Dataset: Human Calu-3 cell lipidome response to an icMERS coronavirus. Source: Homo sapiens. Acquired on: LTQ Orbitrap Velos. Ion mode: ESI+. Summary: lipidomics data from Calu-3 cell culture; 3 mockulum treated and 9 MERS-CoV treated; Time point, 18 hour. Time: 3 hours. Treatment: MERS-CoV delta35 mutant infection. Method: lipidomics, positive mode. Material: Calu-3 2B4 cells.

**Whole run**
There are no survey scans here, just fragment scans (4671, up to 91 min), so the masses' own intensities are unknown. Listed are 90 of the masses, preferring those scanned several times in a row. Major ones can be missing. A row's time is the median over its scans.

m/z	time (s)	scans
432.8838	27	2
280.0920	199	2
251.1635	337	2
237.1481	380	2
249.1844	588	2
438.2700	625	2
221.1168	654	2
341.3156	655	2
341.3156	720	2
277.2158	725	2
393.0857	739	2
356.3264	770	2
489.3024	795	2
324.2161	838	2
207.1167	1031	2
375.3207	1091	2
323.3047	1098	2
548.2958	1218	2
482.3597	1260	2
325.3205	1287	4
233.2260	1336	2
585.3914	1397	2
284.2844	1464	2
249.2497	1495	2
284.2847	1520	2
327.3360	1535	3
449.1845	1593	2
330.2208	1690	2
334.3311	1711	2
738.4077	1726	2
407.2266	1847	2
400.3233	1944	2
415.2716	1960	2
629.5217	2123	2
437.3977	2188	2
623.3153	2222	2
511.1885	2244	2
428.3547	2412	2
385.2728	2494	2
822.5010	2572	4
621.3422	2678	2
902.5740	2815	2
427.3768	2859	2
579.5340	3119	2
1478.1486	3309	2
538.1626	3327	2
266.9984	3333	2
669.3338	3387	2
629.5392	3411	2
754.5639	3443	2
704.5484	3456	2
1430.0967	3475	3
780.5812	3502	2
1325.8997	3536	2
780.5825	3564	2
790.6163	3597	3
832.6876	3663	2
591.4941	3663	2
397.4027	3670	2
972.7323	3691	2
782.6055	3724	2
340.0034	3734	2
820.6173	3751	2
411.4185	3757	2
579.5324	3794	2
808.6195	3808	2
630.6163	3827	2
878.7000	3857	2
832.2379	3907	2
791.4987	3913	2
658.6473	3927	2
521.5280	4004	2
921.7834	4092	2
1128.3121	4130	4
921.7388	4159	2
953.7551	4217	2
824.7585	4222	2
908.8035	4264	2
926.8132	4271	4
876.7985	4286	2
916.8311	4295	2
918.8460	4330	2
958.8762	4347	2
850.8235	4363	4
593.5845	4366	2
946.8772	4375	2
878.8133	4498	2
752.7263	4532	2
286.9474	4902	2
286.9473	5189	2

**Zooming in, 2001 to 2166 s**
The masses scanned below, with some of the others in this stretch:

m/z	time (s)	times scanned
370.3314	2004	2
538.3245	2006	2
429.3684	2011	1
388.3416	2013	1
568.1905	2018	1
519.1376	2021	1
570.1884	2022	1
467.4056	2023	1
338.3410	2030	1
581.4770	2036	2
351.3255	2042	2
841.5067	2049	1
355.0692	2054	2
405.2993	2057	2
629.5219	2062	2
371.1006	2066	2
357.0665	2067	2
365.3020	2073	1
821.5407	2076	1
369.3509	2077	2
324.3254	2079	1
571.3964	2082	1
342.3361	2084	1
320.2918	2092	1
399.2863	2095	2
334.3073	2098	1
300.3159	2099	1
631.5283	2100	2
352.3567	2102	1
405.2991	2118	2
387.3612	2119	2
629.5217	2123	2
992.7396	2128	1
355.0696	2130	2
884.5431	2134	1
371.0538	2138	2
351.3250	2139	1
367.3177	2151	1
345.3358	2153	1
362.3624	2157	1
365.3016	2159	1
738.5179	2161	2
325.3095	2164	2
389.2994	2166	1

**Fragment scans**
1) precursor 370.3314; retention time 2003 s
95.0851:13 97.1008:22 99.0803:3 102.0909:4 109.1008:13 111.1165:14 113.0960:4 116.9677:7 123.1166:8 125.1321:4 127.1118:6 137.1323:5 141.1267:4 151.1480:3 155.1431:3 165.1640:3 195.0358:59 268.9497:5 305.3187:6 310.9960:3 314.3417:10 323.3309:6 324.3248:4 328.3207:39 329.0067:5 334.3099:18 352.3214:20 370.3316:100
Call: Neutral losses: H2O to 352.3214, 2 H2O to 334.3099, C2H2O to 328.3207. Ion C22H44NO3+, likely [M+H]+ of C22H43NO3; structure open.
Ranked candidates for C22H43NO3 [M+H]+:
- 2-acetamidoicosanoic acid, CCCCCCCCCCCCCCCCCCC(NC(C)=O)C(=O)O 0.19
- none of these 0.81

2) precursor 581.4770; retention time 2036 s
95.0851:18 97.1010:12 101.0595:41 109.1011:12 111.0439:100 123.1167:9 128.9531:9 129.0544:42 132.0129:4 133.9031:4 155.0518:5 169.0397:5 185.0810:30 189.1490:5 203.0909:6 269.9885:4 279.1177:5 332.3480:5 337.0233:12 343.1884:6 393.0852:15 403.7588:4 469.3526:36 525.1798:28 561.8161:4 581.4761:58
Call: Small ions: 129.0544 C6H9O3+, 111.0439 C6H7O2+, 101.0595 C5H9O2+, 97.1010 C7H13+, 95.0851 C7H11+. Formula candidates: C35H65O6+, score 0.63. The first would be C35H64O6 as [M+H]+.

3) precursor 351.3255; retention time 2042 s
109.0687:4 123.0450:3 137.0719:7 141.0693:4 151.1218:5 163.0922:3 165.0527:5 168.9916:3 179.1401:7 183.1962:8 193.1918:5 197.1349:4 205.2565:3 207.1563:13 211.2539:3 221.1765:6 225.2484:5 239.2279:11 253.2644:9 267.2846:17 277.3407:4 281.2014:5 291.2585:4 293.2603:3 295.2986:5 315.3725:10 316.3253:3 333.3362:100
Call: Composition C23H43O2+; not identified further. A better scan would help confirm this. Some main peaks are unassigned, so the spectrum may be mixed.

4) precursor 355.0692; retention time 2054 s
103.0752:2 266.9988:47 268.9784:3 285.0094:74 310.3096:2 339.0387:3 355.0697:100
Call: Reads as siloxane background ion.

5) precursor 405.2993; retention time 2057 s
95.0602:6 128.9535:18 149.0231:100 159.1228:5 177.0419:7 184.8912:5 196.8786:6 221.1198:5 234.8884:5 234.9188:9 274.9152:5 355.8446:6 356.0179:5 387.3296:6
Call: Tentative composition C25H41O4+. A better scan would help confirm this.

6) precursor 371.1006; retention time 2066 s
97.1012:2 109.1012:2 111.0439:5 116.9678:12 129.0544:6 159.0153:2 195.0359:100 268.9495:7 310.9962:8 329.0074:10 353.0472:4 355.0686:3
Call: Small ions: 129.0544 C6H9O3+, 111.0439 C6H7O2+.

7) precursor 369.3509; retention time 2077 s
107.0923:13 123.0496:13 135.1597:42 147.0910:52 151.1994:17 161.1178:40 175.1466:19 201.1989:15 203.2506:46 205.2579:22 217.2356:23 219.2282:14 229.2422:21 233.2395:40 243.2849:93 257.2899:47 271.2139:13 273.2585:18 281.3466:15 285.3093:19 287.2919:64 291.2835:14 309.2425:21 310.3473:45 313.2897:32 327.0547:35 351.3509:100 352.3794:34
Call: Neutral losses: C4H8 to 313.2897. Composition C27H45+; not identified further. A better scan would help confirm this. Some main peaks are unassigned, so the spectrum may be mixed.

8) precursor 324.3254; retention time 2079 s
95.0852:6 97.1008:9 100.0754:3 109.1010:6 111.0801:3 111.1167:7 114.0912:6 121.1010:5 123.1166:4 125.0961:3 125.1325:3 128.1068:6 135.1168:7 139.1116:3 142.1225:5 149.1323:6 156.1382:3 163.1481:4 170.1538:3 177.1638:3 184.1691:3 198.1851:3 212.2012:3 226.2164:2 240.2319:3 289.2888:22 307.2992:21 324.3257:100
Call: Fragment formulas: 307.2992 C21H39O+, 289.2888 C21H37+, 97.1008 C7H13+. Composition C21H42NO+; not identified further. Likely class: Fatty Acyls.

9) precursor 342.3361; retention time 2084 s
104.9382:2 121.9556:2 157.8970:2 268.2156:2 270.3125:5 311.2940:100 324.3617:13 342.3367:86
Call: Composition C21H44NO2+; not identified further. Likely class: Fatty Acyls.

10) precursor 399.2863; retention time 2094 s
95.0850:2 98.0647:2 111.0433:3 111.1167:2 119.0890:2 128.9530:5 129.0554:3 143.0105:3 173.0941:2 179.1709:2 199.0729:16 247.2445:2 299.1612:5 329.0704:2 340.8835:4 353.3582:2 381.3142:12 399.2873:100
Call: Small ions: 111.1167 C8H15+, 95.0850 C7H11+.

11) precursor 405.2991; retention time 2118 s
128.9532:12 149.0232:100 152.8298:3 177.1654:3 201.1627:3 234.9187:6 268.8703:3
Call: Tentative composition C25H41O4+. Likely class: Benzene and substituted derivatives.

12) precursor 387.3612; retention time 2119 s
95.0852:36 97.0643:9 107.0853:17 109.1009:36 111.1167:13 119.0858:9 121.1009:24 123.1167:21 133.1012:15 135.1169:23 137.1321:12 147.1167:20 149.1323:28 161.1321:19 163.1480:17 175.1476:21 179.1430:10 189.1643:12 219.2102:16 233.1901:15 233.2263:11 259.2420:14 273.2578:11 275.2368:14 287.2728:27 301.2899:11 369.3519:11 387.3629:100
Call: Composition C27H47O+; not identified further. Likely class: Steroids and steroid derivatives.

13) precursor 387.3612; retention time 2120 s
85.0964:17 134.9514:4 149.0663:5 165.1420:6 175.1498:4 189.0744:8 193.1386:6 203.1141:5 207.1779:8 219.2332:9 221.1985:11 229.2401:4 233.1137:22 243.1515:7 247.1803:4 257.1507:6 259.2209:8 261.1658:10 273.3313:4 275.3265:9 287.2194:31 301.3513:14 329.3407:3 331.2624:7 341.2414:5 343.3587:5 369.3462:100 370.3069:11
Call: Tentative composition C27H47O+. Some main peaks are unassigned, so the spectrum may be mixed.

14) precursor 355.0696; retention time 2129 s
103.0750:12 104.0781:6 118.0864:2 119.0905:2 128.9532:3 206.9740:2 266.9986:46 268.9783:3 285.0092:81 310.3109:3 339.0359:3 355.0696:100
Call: Reads as siloxane background ion.

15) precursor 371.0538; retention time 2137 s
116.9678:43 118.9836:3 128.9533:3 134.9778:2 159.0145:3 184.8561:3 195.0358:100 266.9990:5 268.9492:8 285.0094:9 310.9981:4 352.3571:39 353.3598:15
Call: Reads as metal adduct ion.

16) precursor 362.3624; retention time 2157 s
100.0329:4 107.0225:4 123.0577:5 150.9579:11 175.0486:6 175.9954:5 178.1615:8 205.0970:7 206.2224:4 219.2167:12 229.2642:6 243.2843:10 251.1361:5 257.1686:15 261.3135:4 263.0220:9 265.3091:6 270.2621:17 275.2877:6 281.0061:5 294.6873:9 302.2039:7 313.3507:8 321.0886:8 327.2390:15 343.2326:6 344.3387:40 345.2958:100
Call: Tentative composition C21H48NO3+. Another ion of the same compound would help confirm this. Some main peaks are unassigned, so the spectrum may be mixed.

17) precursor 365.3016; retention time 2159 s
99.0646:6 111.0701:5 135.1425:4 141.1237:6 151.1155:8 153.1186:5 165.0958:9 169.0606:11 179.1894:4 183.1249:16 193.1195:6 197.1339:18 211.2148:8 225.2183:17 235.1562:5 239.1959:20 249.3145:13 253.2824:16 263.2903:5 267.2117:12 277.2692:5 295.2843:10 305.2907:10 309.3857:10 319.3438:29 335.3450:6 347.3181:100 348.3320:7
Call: Tentative composition C21H42NaO3+. Another ion of the same compound would help confirm this. Some main peaks are unassigned, so the spectrum may be mixed.

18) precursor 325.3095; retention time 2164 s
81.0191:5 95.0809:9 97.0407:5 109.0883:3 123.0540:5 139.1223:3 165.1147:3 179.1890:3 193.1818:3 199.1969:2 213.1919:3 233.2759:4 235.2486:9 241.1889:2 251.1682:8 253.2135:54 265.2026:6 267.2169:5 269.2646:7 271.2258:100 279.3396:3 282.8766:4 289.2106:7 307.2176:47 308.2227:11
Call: Composition C21H41O2+; not identified further. A better scan would help confirm this. Some main peaks are unassigned, so the spectrum may be mixed.

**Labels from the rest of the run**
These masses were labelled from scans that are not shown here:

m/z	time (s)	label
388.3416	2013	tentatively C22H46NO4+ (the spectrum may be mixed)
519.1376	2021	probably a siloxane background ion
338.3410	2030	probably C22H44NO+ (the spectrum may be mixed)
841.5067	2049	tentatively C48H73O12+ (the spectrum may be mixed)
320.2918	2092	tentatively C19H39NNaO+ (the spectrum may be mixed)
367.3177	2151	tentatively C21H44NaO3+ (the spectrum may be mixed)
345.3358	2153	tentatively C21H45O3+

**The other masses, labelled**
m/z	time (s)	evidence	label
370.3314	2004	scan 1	probably C22H43NO3 [M+H]+
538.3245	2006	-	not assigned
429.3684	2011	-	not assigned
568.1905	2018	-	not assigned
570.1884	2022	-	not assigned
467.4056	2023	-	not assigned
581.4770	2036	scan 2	not assigned
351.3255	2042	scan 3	probably C23H43O2+ (the spectrum may be mixed)
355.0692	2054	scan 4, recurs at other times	probably a siloxane background ion (perhaps background, or a peak's tail)
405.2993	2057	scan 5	tentatively C25H41O4+
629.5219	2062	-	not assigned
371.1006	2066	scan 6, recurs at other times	not assigned (perhaps background, or a peak's tail)
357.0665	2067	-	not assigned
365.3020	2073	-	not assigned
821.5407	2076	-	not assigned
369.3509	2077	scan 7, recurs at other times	probably C27H45+ (the spectrum may be mixed) (perhaps background, or a peak's tail)
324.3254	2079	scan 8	C21H42NO+
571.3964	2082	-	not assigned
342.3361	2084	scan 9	C21H44NO2+
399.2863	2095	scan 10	not assigned
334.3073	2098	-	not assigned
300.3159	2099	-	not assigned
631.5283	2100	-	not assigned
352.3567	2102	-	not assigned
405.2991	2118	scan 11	tentatively C25H41O4+
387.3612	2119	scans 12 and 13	C27H47O+
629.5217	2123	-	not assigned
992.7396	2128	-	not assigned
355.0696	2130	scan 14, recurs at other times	probably a siloxane background ion (perhaps background, or a peak's tail)
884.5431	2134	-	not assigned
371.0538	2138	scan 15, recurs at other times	probably a metal adduct ion (perhaps background, or a peak's tail)
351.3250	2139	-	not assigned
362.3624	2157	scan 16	tentatively C21H48NO3+ (the spectrum may be mixed)
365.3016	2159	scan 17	tentatively C21H42NaO3+ (the spectrum may be mixed)
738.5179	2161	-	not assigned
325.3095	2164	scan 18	probably C21H41O2+ (the spectrum may be mixed)
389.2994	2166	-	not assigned